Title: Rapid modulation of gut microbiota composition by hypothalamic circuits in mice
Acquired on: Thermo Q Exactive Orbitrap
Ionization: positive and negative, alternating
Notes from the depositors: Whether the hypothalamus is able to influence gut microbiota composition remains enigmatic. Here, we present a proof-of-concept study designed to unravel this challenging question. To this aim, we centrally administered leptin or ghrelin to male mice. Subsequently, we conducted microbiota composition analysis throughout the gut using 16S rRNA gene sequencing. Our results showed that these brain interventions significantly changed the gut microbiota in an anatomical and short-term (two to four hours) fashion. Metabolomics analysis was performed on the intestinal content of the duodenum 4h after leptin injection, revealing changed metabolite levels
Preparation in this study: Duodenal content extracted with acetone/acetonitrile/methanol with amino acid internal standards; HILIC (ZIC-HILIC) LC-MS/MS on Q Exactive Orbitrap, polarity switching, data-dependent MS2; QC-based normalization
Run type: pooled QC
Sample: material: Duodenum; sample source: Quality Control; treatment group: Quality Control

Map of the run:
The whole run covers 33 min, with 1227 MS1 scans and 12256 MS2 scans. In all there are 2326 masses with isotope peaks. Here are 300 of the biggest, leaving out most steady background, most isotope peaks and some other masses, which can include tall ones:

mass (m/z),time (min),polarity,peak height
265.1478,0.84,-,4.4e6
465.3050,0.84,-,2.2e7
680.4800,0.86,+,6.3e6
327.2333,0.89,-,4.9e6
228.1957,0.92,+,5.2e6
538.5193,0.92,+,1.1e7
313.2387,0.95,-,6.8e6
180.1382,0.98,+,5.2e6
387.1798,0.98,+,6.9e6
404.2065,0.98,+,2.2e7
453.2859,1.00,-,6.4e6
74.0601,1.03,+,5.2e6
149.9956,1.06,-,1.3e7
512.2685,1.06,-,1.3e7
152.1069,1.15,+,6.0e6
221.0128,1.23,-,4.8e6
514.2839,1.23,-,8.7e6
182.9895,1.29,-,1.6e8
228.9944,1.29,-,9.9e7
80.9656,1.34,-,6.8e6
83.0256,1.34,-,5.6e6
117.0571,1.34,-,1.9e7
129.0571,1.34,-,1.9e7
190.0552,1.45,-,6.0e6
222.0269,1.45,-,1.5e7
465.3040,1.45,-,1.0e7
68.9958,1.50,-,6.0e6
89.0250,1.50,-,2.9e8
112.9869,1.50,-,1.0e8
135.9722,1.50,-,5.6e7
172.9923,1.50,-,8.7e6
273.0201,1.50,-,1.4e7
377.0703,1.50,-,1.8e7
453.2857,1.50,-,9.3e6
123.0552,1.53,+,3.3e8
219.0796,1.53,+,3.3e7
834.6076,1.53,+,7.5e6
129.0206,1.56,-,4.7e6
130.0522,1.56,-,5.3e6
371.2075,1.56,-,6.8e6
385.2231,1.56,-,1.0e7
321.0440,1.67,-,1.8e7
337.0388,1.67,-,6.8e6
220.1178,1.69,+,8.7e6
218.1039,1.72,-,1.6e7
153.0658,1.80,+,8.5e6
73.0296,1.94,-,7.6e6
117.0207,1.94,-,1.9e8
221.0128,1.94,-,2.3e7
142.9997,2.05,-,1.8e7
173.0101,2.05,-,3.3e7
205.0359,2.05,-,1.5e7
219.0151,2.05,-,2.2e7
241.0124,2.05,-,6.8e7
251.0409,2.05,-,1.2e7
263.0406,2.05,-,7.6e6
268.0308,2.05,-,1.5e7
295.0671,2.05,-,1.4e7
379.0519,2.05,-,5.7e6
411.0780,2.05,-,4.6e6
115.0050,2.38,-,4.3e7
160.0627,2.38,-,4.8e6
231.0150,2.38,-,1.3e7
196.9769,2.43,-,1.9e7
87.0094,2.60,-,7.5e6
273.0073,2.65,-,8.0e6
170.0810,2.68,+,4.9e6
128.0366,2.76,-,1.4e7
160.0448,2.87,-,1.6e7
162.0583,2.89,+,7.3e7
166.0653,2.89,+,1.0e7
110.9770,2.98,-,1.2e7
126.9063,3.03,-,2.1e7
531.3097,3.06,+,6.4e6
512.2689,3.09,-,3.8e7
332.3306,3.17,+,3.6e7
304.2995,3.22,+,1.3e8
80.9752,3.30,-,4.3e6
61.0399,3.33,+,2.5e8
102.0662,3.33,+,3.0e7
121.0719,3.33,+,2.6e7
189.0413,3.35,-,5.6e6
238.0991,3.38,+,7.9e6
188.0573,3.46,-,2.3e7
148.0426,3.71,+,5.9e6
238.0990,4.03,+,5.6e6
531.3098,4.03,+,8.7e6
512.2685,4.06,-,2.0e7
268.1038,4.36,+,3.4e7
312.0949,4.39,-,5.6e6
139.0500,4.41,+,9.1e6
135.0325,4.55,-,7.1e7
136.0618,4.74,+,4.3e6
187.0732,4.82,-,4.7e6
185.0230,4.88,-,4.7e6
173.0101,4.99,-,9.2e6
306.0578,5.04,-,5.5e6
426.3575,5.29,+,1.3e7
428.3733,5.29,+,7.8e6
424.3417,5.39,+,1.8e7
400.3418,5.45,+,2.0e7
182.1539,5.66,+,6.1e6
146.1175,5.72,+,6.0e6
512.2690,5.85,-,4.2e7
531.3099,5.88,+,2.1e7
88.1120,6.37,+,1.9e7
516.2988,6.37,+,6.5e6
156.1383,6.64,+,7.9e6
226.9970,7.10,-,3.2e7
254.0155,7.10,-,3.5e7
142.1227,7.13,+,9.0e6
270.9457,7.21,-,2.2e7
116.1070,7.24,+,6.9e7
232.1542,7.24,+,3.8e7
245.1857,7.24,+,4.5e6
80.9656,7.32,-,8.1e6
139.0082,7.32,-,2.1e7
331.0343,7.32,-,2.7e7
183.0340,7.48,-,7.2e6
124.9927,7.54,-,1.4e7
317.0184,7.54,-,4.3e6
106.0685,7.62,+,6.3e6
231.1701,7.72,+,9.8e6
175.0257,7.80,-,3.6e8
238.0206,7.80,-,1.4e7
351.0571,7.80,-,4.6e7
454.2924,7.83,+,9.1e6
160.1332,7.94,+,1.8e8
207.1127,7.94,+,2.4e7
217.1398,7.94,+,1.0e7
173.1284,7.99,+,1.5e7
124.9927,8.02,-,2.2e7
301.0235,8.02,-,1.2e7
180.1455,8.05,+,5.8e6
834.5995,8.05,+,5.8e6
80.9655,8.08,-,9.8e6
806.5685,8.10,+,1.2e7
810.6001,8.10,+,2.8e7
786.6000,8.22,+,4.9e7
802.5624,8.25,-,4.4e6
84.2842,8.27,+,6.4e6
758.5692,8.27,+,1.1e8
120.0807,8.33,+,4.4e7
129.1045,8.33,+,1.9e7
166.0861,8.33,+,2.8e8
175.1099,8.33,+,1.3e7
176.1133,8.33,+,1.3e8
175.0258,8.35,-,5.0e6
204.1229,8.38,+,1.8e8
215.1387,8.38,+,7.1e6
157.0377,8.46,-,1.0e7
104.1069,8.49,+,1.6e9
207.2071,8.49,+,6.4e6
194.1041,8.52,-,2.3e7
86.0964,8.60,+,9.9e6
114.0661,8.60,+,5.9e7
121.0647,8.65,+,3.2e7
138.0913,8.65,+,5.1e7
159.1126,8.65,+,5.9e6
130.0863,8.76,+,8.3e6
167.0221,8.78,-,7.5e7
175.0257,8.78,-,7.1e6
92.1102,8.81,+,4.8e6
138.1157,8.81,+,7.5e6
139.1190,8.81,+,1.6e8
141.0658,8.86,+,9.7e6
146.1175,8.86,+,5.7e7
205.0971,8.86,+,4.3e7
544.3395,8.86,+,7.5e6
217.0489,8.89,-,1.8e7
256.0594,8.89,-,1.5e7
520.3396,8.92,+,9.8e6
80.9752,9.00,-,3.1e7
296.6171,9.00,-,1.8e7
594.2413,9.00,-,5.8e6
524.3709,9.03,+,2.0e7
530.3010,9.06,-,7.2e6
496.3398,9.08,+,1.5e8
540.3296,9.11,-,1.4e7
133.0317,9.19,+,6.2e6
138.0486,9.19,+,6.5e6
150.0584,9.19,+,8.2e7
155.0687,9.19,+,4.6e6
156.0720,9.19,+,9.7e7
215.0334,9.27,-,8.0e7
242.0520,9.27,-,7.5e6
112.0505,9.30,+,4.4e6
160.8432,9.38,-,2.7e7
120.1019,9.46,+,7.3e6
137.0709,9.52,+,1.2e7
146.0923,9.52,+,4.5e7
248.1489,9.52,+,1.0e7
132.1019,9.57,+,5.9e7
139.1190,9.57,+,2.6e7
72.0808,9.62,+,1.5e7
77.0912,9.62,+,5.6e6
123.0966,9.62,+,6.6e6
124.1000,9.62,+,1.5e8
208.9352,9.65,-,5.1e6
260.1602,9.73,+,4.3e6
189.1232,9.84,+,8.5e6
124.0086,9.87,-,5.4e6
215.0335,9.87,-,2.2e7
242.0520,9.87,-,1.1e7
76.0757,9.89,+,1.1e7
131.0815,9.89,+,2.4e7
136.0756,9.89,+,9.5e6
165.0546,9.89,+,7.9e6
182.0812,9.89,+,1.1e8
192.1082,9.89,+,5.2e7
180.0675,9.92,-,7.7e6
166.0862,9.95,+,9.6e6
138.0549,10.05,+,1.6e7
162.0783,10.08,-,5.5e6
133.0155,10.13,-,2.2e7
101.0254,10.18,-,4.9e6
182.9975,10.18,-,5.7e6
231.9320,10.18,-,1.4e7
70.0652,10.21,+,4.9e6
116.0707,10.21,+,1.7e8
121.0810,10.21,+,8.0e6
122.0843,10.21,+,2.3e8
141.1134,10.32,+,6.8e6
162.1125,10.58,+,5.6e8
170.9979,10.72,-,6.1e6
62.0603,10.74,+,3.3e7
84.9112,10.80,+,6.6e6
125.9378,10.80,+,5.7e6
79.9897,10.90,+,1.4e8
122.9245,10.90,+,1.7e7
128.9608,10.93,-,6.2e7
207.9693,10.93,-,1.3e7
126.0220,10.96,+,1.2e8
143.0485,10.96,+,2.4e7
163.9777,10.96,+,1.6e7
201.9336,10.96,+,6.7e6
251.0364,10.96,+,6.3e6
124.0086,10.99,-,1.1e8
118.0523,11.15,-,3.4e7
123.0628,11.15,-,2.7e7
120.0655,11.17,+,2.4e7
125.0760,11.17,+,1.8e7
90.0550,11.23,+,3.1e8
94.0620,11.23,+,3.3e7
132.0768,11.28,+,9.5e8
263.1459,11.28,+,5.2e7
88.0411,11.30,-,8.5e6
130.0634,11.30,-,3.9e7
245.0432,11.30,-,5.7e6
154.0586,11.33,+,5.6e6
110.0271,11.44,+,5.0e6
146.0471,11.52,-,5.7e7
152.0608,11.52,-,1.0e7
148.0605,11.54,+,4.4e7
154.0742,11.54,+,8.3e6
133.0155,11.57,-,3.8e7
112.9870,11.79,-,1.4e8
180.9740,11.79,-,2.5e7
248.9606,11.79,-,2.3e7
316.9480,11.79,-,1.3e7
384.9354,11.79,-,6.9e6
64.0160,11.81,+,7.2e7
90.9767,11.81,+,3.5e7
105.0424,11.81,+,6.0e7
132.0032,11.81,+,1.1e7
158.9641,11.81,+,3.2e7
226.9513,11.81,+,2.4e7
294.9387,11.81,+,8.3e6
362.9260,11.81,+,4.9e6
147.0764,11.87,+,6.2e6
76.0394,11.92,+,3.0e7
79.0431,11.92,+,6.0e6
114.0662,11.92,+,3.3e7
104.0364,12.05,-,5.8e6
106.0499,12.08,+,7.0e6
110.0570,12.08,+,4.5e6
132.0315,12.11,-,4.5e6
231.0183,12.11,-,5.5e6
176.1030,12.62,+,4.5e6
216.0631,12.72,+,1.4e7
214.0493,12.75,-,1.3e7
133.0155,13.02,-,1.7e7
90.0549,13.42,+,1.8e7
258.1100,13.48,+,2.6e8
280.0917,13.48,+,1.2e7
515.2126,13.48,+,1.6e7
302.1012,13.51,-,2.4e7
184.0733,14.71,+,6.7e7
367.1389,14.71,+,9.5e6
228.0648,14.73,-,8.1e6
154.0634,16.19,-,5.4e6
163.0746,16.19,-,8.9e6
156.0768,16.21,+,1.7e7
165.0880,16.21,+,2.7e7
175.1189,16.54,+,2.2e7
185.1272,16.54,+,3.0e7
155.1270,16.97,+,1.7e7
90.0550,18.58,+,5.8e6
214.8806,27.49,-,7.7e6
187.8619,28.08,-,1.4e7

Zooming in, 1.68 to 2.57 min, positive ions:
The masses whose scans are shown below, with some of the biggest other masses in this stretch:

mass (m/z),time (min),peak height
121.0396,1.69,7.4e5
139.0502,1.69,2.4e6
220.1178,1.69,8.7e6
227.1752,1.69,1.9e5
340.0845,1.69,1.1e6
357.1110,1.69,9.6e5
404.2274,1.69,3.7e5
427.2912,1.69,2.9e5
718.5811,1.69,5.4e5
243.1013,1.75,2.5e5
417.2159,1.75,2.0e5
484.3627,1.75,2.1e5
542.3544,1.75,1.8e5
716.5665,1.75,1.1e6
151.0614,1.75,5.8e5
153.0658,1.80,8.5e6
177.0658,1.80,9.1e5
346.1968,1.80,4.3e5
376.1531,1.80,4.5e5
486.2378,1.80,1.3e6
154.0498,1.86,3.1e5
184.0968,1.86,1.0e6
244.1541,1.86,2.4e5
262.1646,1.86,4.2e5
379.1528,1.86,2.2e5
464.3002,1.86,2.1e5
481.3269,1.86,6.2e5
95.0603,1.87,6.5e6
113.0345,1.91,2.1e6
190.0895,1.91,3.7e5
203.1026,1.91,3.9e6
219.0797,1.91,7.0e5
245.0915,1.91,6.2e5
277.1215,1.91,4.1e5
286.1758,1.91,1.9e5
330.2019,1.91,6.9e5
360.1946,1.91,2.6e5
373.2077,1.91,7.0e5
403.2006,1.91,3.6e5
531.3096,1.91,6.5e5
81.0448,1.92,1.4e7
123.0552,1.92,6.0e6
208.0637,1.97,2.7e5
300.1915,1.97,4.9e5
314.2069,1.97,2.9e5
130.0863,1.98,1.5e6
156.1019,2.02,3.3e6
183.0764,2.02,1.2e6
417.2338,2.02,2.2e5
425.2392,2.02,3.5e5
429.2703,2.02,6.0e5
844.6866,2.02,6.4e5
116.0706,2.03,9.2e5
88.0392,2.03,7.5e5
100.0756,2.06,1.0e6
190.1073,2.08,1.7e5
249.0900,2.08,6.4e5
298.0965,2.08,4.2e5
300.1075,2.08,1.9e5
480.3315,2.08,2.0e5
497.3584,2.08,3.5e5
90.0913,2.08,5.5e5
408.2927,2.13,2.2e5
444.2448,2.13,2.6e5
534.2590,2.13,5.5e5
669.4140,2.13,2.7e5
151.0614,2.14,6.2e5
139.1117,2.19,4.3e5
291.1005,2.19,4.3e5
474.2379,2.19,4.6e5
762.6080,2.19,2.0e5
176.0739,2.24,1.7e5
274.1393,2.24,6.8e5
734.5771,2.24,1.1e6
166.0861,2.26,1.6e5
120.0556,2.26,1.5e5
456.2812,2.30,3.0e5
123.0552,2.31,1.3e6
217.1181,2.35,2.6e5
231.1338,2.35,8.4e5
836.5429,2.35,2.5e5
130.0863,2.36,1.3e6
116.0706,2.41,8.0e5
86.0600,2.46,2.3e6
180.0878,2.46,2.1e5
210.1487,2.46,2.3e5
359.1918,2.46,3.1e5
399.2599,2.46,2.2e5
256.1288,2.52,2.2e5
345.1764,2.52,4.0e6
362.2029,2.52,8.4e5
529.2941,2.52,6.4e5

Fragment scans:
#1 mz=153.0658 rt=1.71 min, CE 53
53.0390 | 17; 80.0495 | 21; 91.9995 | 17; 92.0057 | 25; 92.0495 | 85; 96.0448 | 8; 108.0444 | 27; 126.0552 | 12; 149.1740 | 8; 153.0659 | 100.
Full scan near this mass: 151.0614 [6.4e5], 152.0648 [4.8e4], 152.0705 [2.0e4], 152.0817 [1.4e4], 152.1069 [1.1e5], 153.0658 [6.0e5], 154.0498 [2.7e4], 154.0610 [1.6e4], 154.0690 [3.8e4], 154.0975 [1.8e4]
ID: Likely N1-Methyl-4-pyridone-3-carboxamide, Cn1ccc(=O)c(C(N)=O)c1 (C7H8N2O2, [M+H]+).
Fragment ions:
53.0390 C4H5+
80.0495 C5H6N+
92.0495 C6H6N+
96.0448 C5H6NO+
108.0444 C6H6NO+
126.0552 C6H8NO2+
153.0659 C7H9N2O2+ (precursor)
Candidates for C7H8N2O2 [M+H]+, with the chance of each:
N1-Methyl-4-pyridone-3-carboxamide, Cn1ccc(=O)c(C(N)=O)c1 (0.74)
N1-Methyl-2-pyridone-5-carboxamide, Cn1cc(C(N)=O)ccc1=O (0.19)
other (0.07)

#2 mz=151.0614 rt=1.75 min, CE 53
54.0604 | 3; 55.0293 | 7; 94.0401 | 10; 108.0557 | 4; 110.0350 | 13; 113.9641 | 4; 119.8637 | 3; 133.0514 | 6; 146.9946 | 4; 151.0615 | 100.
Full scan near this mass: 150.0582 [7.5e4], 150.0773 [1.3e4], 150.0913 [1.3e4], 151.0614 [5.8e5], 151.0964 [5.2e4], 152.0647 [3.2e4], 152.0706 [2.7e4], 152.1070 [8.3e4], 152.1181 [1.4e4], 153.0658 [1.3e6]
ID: Composition C6H7N4O+; not identified further.
Fragment ions:
55.0293 C2H3N2+
94.0401 C4H4N3+
108.0557 C5H6N3+
110.0350 C4H4N3O+
133.0514 C6H5N4+
151.0615 C6H7N4O+ (precursor)

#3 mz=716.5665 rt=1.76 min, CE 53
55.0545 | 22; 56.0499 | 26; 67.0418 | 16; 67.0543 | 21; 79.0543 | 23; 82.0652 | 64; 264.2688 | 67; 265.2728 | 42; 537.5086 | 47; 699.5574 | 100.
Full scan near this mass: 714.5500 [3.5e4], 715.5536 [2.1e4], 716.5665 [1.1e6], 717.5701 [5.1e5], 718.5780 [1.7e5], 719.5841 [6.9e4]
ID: Ion formula probably C40H78NO9+. Likely class: Sphingolipids.
Fragment ions:
55.0545 C4H7+
56.0499 C3H6N+
67.0543 C5H7+
79.0543 C6H7+
82.0652 C5H8N+
264.2688 C18H34N+

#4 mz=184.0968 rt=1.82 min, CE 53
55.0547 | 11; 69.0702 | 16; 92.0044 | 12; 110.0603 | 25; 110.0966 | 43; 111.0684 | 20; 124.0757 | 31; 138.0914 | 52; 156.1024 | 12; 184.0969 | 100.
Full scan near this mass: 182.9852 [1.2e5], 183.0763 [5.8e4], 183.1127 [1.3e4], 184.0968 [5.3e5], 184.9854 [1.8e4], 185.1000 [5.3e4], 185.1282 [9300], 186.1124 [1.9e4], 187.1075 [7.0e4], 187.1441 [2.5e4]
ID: Composition C9H14NO3+; not identified further.
Fragment ions:
55.0547 C4H7+
69.0702 C5H9+
110.0603 C6H8NO+
110.0966 C7H12N+
124.0757 C7H10NO+
138.0914 C8H12NO+
156.1024 C8H14NO2+
184.0969 C9H14NO3+ (precursor)

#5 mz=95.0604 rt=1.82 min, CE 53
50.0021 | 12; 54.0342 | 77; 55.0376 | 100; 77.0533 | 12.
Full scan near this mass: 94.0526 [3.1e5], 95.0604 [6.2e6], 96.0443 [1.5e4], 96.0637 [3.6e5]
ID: Composition C5H7N2+; not identified further.

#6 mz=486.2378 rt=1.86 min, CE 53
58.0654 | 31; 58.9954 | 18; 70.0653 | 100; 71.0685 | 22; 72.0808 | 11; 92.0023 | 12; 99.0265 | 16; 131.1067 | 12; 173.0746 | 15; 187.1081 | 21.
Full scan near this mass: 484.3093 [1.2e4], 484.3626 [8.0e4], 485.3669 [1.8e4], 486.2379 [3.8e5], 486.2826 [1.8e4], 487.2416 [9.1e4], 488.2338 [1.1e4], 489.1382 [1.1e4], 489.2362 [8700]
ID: No confident match or formula.

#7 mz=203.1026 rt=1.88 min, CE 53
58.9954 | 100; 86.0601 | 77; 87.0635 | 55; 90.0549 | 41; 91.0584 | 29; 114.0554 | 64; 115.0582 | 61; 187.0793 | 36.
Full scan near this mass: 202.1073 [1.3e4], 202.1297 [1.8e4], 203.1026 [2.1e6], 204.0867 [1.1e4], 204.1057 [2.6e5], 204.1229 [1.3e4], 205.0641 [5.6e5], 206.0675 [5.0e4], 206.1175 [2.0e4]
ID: Ion formula probably C8H15N2O4+. Some main peaks are unassigned, so the spectrum may be mixed.

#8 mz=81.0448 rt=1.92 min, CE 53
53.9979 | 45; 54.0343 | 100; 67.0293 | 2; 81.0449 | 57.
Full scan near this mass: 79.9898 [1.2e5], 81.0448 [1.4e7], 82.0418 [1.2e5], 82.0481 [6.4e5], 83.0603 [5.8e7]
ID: C4H5N2+; most likely C4H4N2 as [M+H]+. No structure assigned.
Fragment ions:
54.0343 C3H4N+
81.0449 C4H5N2+ (precursor)

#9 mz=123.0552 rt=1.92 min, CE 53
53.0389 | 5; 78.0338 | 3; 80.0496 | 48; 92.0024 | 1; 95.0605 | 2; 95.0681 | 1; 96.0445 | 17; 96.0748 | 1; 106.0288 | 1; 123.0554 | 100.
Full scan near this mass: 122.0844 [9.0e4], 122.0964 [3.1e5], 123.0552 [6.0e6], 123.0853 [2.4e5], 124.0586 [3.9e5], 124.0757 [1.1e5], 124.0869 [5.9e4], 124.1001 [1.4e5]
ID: [M+H]+ of Nicotinamide (C6H6N2O); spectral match. NC(=O)c1cccnc1.
Fragment ions:
53.0389 C4H5+
78.0338 C5H4N+
80.0496 C5H6N+
96.0445 C5H6NO+
106.0288 C6H4NO+
123.0554 C6H7N2O+ (precursor)

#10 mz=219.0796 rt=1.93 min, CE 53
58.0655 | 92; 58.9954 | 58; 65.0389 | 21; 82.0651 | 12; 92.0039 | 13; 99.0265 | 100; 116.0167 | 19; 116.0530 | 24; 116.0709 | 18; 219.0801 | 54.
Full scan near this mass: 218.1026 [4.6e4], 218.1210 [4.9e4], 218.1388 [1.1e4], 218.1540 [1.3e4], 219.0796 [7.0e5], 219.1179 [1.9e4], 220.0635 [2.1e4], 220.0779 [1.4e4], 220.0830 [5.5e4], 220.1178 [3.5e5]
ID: C8H15N2O3S+; most likely C8H14N2O3S as [M+H]+. No structure assigned. Likely class: Carboxylic acids and derivatives.
Fragment ions:
58.0655 C3H8N+
58.9954 C2H3S+
65.0389 C5H5+
82.0651 C5H8N+
99.0265 C5H7S+
116.0167 C4H6NOS+
116.0530 C5H10NS+
116.0709 C5H10NO2+
219.0801 C8H15N2O3S+ (precursor)
Candidates for C8H14N2O3S [M+H]+, with the chance of each:
CC1(C)NC(C(=O)NCC(=O)O)CS1 (in silico) (0.18)
CCC1NC(C(=O)NCC(=O)O)CS1 (in silico) (0.04)
other (0.78)

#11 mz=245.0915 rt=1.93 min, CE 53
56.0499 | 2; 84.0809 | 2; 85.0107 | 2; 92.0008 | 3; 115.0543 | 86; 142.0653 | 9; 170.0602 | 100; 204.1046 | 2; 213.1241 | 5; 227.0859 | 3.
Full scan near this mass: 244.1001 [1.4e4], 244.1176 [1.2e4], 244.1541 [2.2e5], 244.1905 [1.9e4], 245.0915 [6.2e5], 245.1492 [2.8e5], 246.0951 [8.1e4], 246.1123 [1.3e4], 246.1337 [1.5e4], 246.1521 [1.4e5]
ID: C13H13N2O3+; most likely C13H12N2O3 as [M+H]+. No structure assigned.
Fragment ions:
115.0543 C9H7+
142.0653 C10H8N+
170.0602 C11H8NO+
Candidates for C13H12N2O3 [M+H]+, with the chance of each:
2-[3-(1H-indol-2-yl)prop-2-enoylamino]acetic acid, O=C(O)CNC(=O)C=Cc1cc2ccccc2[nH]1 (0.21)
Indolyl-3-acryloylglycine, O=C(O)CNC(=O)C=Cc1c[nH]c2ccccc12 (0.18)
other (0.61)

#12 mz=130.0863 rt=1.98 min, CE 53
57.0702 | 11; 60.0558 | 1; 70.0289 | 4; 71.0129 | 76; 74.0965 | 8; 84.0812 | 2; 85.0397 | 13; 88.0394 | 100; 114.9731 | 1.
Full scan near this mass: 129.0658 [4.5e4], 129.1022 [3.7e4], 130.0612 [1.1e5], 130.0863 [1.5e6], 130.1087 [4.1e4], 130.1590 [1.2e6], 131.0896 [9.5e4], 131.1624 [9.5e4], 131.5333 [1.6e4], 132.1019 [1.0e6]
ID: C6H12NO2+; most likely C6H11NO2 as [M+H]+. No structure assigned.
Fragment ions:
57.0702 C4H9+
71.0129 C3H3O2+
74.0965 C4H12N+
88.0394 C3H6NO2+
Candidates for C6H11NO2 [M+H]+, with the chance of each:
CC(C)NC(=O)C=CO (in silico) (0.09)
3-propoxyprop-2-enamide, CCCOC=CC(N)=O (0.03)
3-hydroxy-N-propylprop-2-enamide, CCCNC(=O)C=CO (0.03)
other (0.85)

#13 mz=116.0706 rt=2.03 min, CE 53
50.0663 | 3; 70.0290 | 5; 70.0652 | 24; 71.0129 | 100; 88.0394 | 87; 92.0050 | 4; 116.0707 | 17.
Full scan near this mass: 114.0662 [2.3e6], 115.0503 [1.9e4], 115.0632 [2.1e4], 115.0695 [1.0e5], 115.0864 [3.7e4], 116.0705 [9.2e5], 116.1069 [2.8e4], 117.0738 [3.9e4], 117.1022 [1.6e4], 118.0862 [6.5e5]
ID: C5H10NO2+; most likely C5H9NO2 as [M+H]+. No structure assigned.
Fragment ions:
70.0290 C3H4NO+
70.0652 C4H8N+
71.0129 C3H3O2+
88.0394 C3H6NO2+
116.0707 C5H10NO2+ (precursor)

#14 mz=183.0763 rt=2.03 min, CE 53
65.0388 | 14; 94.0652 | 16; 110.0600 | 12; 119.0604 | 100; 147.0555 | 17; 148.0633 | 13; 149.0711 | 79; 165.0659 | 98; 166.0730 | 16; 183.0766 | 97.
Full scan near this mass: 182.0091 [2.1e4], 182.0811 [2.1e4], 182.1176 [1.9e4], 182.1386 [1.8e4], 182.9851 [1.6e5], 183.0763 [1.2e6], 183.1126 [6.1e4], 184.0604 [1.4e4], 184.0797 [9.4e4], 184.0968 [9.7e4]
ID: C8H11N2O3+; most likely C8H10N2O3 as [M+H]+. No structure assigned.
Fragment ions:
65.0388 C5H5+
94.0652 C6H8N+
110.0600 C6H8NO+
119.0604 C7H7N2+
147.0555 C8H7N2O+
148.0633 C8H8N2O+•
165.0659 C8H9N2O2+
166.0730 C8H10N2O2+•
183.0766 C8H11N2O3+ (precursor)
Candidates for C8H10N2O3 [M+H]+, with the chance of each:
Cc1ncc(CO)c(C=NO)c1O (0.39)
Cc1c(CO)cnc(C=NO)c1O (0.08)
other (0.53)

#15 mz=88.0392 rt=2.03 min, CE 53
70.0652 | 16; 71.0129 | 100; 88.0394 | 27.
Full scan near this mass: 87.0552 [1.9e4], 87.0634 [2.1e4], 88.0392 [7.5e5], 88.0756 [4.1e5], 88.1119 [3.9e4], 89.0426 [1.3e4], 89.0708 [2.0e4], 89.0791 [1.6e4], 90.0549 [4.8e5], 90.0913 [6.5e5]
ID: Composition C3H6NO2+; not identified further.
Fragment ions:
71.0129 C3H3O2+
88.0394 C3H6NO2+ (precursor)

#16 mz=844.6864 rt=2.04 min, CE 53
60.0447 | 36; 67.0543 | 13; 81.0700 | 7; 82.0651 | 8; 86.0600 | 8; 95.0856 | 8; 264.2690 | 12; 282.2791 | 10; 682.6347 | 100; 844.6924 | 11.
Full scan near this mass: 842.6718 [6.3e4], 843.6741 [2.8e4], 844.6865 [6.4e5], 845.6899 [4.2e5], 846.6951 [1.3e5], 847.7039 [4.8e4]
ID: Composition C48H94NO10+; not identified further.
Fragment ions:
60.0447 C2H6NO+
67.0543 C5H7+
81.0700 C6H9+
82.0651 C5H8N+
86.0600 C4H8NO+
95.0856 C7H11+
264.2690 C18H34N+
282.2791 C18H36NO+
682.6347 C42H84NO5+
844.6924 C48H94NO10+ (precursor)

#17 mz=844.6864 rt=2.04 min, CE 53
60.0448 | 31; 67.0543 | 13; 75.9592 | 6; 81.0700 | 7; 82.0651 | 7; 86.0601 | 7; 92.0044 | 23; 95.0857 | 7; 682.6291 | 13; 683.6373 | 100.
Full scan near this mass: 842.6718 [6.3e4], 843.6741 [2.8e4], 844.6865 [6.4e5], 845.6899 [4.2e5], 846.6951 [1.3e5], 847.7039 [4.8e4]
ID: Ion formula probably C48H94NO10+.

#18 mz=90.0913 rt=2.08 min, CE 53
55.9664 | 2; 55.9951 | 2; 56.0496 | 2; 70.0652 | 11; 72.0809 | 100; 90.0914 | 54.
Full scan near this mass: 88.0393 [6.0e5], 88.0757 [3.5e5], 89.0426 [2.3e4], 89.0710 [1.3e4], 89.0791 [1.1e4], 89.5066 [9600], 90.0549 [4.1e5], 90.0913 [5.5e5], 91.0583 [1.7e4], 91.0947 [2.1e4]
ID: C4H12NO+; most likely C4H11NO as [M+H]+. No structure assigned.
Fragment ions:
72.0809 C4H10N+
90.0914 C4H12NO+ (precursor)
Candidates for C4H11NO [M+H]+, with the chance of each:
Dimethylethanolamine, CN(C)CCO (0.21)
other (0.79)

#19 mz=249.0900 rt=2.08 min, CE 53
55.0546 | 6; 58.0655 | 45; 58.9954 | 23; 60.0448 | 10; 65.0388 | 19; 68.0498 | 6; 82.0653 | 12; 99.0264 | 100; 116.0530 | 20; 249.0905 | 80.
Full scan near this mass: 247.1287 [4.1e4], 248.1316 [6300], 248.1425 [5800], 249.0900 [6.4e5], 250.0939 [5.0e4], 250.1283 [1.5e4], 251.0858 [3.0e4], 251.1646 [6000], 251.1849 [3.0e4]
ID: C9H17N2O4S+; most likely C9H16N2O4S as [M+H]+. No structure assigned. Likely class: Carboxylic acids and derivatives.
Fragment ions:
55.0546 C4H7+
58.0655 C3H8N+
58.9954 C2H3S+
60.0448 C2H6NO+
65.0388 C5H5+
68.0498 C4H6N+
82.0653 C5H8N+
99.0264 C5H7S+
116.0530 C5H10NS+
249.0905 C9H17N2O4S+ (precursor)
Candidates for C9H16N2O4S [M+H]+, with the chance of each:
CC1(C)NC(C(=O)NC(CO)C(=O)O)CS1 (in silico) (0.19)
other (0.81)

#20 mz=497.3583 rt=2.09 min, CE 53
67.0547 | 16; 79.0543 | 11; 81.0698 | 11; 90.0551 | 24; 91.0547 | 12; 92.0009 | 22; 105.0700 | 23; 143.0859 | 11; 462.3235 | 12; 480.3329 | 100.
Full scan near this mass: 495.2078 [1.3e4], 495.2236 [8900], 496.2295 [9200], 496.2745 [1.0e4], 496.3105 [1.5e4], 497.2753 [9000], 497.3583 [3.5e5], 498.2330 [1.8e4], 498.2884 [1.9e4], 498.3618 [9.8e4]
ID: C27H49N2O6+; most likely C27H45NO6 as [M+NH4]+. No structure assigned.
Fragment ions:
67.0547 C5H7+
79.0543 C6H7+
81.0698 C6H9+
90.0551 C3H8NO2+
91.0547 C7H7+
92.0009 C4N2O+•
105.0700 C8H9+
143.0859 C11H11+
480.3329 C27H46NO6+

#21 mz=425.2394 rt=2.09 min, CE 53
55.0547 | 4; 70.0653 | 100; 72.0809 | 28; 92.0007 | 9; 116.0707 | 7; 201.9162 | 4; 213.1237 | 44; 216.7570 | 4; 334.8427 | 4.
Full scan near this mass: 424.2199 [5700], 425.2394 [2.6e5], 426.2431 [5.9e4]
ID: C20H33N4O6+; most likely C20H32N4O6 as [M+H]+. No structure assigned.
Fragment ions:
55.0547 C4H7+
70.0653 C4H8N+
72.0809 C4H10N+
116.0707 C5H10NO2+
213.1237 C10H17N2O3+
Candidates for C20H32N4O6 [M+H]+, with the chance of each:
CC(=O)NC(C)C(=O)NC(C(=O)N1CCCC1C(=O)N1CCCC1C(=O)O)C(C)C (in silico) (0.17)
other (0.83)

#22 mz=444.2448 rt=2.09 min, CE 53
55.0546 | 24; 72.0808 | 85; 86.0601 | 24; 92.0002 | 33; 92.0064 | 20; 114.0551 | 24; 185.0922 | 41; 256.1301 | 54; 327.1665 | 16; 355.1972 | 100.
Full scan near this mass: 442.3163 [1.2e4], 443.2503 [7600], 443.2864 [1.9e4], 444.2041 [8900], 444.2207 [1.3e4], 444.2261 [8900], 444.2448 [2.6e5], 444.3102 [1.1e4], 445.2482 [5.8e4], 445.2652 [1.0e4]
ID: C19H34N5O7+; most likely C19H33N5O7 as [M+H]+. No structure assigned.
Fragment ions:
55.0546 C4H7+
72.0808 C4H10N+
86.0601 C4H8NO+
92.0002 C4N2O+•
114.0551 C5H8NO2+
185.0922 C8H13N2O3+
256.1301 C11H18N3O4+
327.1665 C14H23N4O5+
355.1972 C16H27N4O5+
Candidates for C19H33N5O7 [M+H]+, with the chance of each:
CC(=O)NC(C)C(=O)NC(C)C(=O)NC(C)C(=O)NC(C(=O)NC(C)C(=O)O)C(C)C (in silico) (0.13)
other (0.87)

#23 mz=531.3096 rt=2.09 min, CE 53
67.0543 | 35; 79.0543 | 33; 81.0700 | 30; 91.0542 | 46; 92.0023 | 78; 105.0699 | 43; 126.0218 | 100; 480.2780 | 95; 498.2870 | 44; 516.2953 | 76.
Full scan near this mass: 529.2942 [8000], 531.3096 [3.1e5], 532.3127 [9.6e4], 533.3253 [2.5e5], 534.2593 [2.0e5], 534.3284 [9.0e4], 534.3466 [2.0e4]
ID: Not annotated.

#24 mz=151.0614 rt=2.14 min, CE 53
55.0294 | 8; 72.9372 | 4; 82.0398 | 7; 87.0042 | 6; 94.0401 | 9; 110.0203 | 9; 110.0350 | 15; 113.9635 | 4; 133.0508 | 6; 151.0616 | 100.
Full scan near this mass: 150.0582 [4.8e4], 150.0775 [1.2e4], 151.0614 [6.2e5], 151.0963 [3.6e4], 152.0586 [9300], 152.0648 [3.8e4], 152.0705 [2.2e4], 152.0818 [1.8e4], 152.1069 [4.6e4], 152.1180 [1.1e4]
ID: Composition C6H7N4O+; not identified further.
Fragment ions:
55.0294 C2H3N2+
82.0398 C3H4N3+
94.0401 C4H4N3+
110.0350 C4H4N3O+
133.0508 C6H5N4+
151.0616 C6H7N4O+ (precursor)

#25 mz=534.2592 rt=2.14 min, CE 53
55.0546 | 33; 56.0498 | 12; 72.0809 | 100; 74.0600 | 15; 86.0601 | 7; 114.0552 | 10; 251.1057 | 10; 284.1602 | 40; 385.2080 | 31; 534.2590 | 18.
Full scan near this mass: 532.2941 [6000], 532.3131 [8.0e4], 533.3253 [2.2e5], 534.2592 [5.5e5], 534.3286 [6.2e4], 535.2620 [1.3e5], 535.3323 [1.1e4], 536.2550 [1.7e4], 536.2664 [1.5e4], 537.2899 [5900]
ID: C22H40N5O8S+; most likely C22H39N5O8S as [M+H]+. No structure assigned. Likely class: Carboxylic acids and derivatives.
Fragment ions:
55.0546 C4H7+
56.0498 C3H6N+
72.0809 C4H10N+
74.0600 C3H8NO+
86.0601 C4H8NO+
114.0552 C5H8NO2+
251.1057 C9H19N2O4S+
284.1602 C13H22N3O4+
385.2080 C17H29N4O6+
534.2590 C22H40N5O8S+ (precursor)

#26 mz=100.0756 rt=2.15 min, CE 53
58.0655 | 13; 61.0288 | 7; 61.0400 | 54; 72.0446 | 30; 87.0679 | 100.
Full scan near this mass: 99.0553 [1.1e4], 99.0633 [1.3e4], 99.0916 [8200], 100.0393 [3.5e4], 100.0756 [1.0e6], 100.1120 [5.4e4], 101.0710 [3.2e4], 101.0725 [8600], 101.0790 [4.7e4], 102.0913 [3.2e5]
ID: Composition C5H10NO+; not identified further.
Fragment ions:
58.0655 C3H8N+
72.0446 C3H6NO+

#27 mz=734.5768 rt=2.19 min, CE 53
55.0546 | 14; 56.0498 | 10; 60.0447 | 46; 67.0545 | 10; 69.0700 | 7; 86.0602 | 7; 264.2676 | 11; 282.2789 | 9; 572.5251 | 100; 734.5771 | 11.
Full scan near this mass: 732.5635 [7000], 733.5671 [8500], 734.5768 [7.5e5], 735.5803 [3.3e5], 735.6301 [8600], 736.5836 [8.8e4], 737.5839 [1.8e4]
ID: C40H80NO10+; most likely C40H79NO10 as [M+H]+. No structure assigned.
Fragment ions:
55.0546 C4H7+
56.0498 C3H6N+
60.0447 C2H6NO+
67.0545 C5H7+
69.0700 C5H9+
86.0602 C4H8NO+
282.2789 C18H36NO+
572.5251 C34H70NO5+
734.5771 C40H80NO10+ (precursor)

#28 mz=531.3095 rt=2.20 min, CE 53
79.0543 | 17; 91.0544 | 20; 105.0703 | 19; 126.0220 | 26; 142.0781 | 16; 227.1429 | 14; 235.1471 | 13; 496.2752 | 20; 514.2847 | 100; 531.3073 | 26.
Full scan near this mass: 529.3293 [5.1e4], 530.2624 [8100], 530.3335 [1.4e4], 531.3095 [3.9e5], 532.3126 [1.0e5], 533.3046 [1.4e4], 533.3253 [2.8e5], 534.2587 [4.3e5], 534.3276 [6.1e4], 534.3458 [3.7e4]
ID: Formula C26H43NO7S ([M+NH4]+), rings plus double bonds: 6. No structure assigned.
Fragment ions:
79.0543 C6H7+
91.0544 C7H7+
105.0703 C8H9+
126.0220 C2H8NO3S+
142.0781 C11H10+•
227.1429 C16H19O+
235.1471 C10H23N2O2S+
514.2847 C26H44NO7S+
531.3073 C26H47N2O7S+ (precursor)

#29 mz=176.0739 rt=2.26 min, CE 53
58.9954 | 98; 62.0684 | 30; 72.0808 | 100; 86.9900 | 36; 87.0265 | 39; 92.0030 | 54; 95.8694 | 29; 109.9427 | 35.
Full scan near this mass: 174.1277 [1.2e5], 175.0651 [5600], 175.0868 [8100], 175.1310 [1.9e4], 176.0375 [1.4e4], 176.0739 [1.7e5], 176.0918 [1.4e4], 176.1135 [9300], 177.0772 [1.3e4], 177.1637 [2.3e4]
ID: C7H14NO2S+; most likely C7H13NO2S as [M+H]+. No structure assigned.
Fragment ions:
58.9954 C2H3S+
72.0808 C4H10N+
86.9900 C3H3OS+
87.0265 C4H7S+
Candidates for C7H13NO2S [M+H]+, with the chance of each:
2-propyl-1,3-thiazolidine-4-carboxylic acid, CCCC1NC(C(=O)O)CS1 (0.09)
2-propan-2-yl-1,3-thiazolidine-4-carboxylic acid, CC(C)C1NC(C(=O)O)CS1 (0.07)
other (0.84)

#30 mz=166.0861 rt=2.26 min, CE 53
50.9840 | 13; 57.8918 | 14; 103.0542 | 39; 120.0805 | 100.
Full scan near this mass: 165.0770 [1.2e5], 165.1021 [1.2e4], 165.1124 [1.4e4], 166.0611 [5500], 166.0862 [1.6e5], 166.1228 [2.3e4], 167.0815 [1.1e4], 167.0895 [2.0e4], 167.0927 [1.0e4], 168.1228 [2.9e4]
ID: C9H12NO2+; most likely C9H11NO2 as [M+H]+. No structure assigned.
Fragment ions:
103.0542 C8H7+
120.0805 C8H10N+
Candidates for C9H11NO2 [M+H]+, with the chance of each:
Phenylalanine, NC(Cc1ccccc1)C(=O)O (0.34)
other (0.66)

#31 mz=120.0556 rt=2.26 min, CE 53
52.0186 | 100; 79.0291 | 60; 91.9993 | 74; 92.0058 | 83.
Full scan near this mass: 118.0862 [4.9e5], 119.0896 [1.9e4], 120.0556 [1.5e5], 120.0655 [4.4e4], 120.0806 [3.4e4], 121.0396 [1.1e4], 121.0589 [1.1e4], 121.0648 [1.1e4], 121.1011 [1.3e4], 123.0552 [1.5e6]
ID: Composition C6H6N3+; not identified further.
Fragment ions:
52.0186 C3H2N+
79.0291 C4H3N2+

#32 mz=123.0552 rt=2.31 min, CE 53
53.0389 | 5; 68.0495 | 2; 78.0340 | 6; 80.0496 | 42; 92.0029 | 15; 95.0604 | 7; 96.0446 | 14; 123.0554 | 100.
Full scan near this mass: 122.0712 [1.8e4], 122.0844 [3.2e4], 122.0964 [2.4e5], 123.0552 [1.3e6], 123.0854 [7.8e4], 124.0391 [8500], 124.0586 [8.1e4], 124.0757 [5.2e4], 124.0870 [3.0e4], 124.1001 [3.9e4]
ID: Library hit: Nicotinamide; C6H6N2O; [M+H]+; NC(=O)c1cccnc1.
Fragment ions:
53.0389 C4H5+
68.0495 C4H6N+
78.0340 C5H4N+
80.0496 C5H6N+
96.0446 C5H6NO+
123.0554 C6H7N2O+ (precursor)

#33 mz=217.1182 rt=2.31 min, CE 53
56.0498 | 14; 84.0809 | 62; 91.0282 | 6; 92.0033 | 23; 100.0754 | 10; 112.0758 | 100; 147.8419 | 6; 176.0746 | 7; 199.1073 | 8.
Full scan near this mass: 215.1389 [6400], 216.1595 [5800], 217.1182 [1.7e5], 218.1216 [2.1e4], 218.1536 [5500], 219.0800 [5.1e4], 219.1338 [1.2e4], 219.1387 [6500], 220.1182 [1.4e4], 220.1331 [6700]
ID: C9H17N2O4+; most likely C9H16N2O4 as [M+H]+. No structure assigned.
Fragment ions:
56.0498 C3H6N+
84.0809 C5H10N+
91.0282 C5H3N2+
100.0754 C5H10NO+
112.0758 C6H10NO+
199.1073 C9H15N2O3+
Candidates for C9H16N2O4 [M+H]+, with the chance of each:
2-acetamido-6-formamidohexanoic acid, CC(=O)NC(CCCCNC=O)C(=O)O (in silico) (0.15)
2,5-Bis(acetylamino)pentanoic acid, CC(=O)NCCCC(NC(C)=O)C(=O)O (0.03)
6-acetamido-2-formamidohexanoic acid, CC(=O)NCCCCC(NC=O)C(=O)O (0.03)
other (0.79)

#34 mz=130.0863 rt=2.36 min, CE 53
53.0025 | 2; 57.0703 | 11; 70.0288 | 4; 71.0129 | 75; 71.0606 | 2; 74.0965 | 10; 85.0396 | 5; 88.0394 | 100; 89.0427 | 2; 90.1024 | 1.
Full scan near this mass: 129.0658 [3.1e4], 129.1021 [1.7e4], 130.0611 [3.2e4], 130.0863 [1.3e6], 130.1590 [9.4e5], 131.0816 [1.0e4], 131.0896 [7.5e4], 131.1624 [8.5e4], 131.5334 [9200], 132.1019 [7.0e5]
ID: C6H12NO2+; most likely C6H11NO2 as [M+H]+. No structure assigned.
Fragment ions:
57.0703 C4H9+
70.0288 C3H4NO+
71.0129 C3H3O2+
74.0965 C4H12N+
88.0394 C3H6NO2+
Candidates for C6H11NO2 [M+H]+, with the chance of each:
CC(C)NC(=O)C=CO (in silico) (0.09)
3-propoxyprop-2-enamide, CCCOC=CC(N)=O (0.03)
3-hydroxy-N-propylprop-2-enamide, CCCNC(=O)C=CO (0.03)
other (0.85)

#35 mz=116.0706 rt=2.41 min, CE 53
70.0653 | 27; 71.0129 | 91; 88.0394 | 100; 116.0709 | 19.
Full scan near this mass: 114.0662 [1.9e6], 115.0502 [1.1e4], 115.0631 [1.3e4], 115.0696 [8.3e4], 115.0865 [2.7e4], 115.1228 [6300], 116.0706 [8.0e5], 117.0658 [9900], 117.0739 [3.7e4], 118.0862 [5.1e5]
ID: C5H10NO2+; most likely C5H9NO2 as [M+H]+. No structure assigned.
Fragment ions:
70.0653 C4H8N+
71.0129 C3H3O2+
88.0394 C3H6NO2+
116.0709 C5H10NO2+ (precursor)

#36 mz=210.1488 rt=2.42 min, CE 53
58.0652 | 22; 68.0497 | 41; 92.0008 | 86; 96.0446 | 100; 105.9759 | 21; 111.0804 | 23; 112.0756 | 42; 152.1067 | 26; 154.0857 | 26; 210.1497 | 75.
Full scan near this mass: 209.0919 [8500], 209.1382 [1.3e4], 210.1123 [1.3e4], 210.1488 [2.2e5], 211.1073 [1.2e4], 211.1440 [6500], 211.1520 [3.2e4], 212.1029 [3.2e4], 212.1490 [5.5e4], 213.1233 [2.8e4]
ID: Composition C12H20NO2+; not identified further.
Fragment ions:
58.0652 C3H8N+
68.0497 C4H6N+
96.0446 C5H6NO+
111.0804 C7H11O+
112.0756 C6H10NO+
152.1067 C9H14NO+
154.0857 C8H12NO2+
210.1497 C12H20NO2+ (precursor)

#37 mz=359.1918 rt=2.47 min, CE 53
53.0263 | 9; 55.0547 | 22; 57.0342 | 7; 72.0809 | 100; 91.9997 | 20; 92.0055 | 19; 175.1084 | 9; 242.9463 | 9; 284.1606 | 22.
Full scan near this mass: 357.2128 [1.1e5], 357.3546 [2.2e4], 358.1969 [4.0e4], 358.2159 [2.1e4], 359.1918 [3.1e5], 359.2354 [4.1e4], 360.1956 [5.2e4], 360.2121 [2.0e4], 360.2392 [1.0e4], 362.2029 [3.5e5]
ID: C15H27N4O6+; most likely C15H26N4O6 as [M+H]+. No structure assigned.
Fragment ions:
55.0547 C4H7+
57.0342 C3H5O+
72.0809 C4H10N+
91.9997 C4N2O+•
175.1084 C7H15N2O3+
284.1606 C13H22N3O4+
Candidates for C15H26N4O6 [M+H]+, with the chance of each:
CC(=O)NC(C)C(=O)NC(C)C(=O)NC(C(=O)NCC(=O)O)C(C)C (in silico) (0.20)
other (0.80)

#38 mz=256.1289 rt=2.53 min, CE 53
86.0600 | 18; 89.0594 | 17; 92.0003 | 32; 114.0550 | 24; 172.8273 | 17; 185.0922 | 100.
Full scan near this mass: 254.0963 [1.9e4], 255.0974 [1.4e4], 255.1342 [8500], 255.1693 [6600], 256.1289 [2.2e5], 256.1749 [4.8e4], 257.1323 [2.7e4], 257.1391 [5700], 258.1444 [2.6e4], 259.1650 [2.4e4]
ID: Ion formula probably C11H18N3O4+. Possibly formed in the source.
Fragment ions:
86.0600 C4H8NO+
89.0594 C4H9O2+
92.0003 C4N2O+•
114.0550 C5H8NO2+
185.0922 C8H13N2O3+

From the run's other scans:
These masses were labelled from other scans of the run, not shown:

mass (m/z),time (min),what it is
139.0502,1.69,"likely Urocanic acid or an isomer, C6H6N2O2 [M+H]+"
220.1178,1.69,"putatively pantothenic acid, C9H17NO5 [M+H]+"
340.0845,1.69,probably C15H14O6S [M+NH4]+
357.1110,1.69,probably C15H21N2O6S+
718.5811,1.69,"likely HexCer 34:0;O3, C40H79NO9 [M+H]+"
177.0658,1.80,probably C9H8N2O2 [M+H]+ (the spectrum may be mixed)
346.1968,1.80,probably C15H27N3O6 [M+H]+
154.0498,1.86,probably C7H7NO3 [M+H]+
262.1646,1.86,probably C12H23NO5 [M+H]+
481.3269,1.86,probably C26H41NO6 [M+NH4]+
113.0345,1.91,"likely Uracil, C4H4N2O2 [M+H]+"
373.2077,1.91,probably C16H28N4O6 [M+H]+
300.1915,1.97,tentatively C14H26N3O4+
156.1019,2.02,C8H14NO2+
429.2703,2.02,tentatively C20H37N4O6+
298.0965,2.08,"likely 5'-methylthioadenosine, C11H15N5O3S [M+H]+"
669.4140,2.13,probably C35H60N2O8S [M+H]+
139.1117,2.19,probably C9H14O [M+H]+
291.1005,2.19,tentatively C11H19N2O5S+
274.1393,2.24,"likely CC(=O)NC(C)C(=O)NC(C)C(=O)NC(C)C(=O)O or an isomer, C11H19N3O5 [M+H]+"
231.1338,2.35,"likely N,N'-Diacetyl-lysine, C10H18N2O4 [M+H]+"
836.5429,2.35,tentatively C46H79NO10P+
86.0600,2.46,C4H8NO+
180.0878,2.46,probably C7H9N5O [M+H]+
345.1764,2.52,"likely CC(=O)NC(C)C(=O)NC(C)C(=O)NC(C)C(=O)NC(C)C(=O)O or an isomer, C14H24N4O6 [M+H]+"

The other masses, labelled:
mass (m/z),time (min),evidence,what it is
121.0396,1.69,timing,probably [M+H-H2O]+ of the molecule that gives 139.0502 (likely Urocanic acid or an isomer)
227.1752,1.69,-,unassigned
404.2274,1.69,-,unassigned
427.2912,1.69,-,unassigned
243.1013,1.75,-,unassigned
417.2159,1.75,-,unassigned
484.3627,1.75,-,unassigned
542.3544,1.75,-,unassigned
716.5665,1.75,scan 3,tentatively C40H78NO9+
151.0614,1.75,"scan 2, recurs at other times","C6H7N4O+ (perhaps background, or a peak's tail)"
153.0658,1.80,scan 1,"likely N1-Methyl-4-pyridone-3-carboxamide, C7H8N2O2 [M+H]+"
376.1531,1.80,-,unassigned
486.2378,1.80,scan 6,unassigned
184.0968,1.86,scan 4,C9H14NO3+
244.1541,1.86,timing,probably [M+H-H2O]+ of the molecule that gives 262.1646 (C12H23NO5)
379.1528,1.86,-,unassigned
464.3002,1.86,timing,probably [M+H]+ of the molecule that gives 481.3269 (C26H41NO6)
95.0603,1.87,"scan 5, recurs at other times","probably C5H7N2+ (perhaps background, or a peak's tail)"
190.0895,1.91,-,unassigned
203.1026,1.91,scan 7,tentatively C8H15N2O4+ (the spectrum may be mixed)
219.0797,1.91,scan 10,probably C8H14N2O3S [M+H]+
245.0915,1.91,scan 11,probably C13H12N2O3 [M+H]+
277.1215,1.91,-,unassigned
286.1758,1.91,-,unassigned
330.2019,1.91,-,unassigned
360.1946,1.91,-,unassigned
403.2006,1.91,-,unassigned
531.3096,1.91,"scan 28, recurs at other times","probably C26H43NO7S [M+NH4]+ (perhaps background, or a peak's tail)"
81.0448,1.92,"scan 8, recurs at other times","probably C4H4N2 [M+H]+ (perhaps background, or a peak's tail)"
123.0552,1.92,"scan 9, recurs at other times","putatively Nicotinamide, C6H6N2O [M+H]+ (perhaps background, or a peak's tail)"
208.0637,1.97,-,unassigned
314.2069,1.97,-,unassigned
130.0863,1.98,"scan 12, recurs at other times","probably C6H11NO2 [M+H]+ (perhaps background, or a peak's tail)"
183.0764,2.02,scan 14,probably C8H10N2O3 [M+H]+
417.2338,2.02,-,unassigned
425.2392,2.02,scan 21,probably C20H32N4O6 [M+H]+
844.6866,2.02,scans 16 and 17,C48H94NO10+
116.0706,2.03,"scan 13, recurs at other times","probably C5H9NO2 [M+H]+ (perhaps background, or a peak's tail)"
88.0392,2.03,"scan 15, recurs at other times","C3H6NO2+ (perhaps background, or a peak's tail)"
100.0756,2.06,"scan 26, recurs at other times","C5H10NO+ (perhaps background, or a peak's tail)"
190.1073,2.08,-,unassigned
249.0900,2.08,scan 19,probably C9H16N2O4S [M+H]+
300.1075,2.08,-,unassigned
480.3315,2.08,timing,probably [M+H]+ of the molecule that gives 497.3584 (C27H45NO6)
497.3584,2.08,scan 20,probably C27H45NO6 [M+NH4]+
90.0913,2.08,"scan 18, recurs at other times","probably C4H11NO [M+H]+ (perhaps background, or a peak's tail)"
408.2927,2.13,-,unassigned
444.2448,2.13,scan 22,probably C19H33N5O7 [M+H]+
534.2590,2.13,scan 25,probably C22H39N5O8S [M+H]+
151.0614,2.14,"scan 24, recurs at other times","C6H7N4O+ (perhaps background, or a peak's tail)"
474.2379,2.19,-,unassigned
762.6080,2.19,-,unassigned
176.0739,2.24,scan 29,probably C7H13NO2S [M+H]+
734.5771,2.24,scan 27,probably C40H79NO10 [M+H]+
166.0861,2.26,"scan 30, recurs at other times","probably C9H11NO2 [M+H]+ (perhaps background, or a peak's tail)"
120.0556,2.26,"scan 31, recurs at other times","C6H6N3+ (perhaps background, or a peak's tail)"
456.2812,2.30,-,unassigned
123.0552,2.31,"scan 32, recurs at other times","putatively Nicotinamide, C6H6N2O [M+H]+ (perhaps background, or a peak's tail)"
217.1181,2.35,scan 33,probably C9H16N2O4 [M+H]+
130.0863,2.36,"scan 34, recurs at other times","probably C6H11NO2 [M+H]+ (perhaps background, or a peak's tail)"
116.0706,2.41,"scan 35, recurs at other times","probably C5H9NO2 [M+H]+ (perhaps background, or a peak's tail)"
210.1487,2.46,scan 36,C12H20NO2+
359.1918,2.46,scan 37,probably C15H26N4O6 [M+H]+
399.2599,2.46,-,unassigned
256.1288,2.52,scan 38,tentatively C11H18N3O4+
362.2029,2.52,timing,probably [M+NH4]+ of the molecule that gives 345.1764 (C14H24N4O6)
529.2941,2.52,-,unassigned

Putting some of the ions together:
- At 1.69 min, 2 masses probably come from one molecule, likely Urocanic acid or an isomer (C6H6N2O2): 139.0502 [M+H]+ and 121.0396 [M+H-H2O]+.
- At 1.86 min, 2 masses probably come from one molecule, C26H41NO6: 481.3269 [M+NH4]+ and 464.3002 [M+H]+.
- At 1.86 min, 2 masses probably come from one molecule, C12H23NO5: 262.1646 [M+H]+ and 244.1541 [M+H-H2O]+.
- At 2.08 min, 2 masses probably come from one molecule, C27H45NO6: 497.3584 [M+NH4]+ and 480.3315 [M+H]+.
- At 2.52 min, 2 masses probably come from one molecule, likely CC(=O)NC(C)C(=O)NC(C)C(=O)NC(C)C(=O)NC(C)C(=O)O or an isomer (C14H24N4O6): 345.1764 [M+H]+ and 362.2029 [M+NH4]+.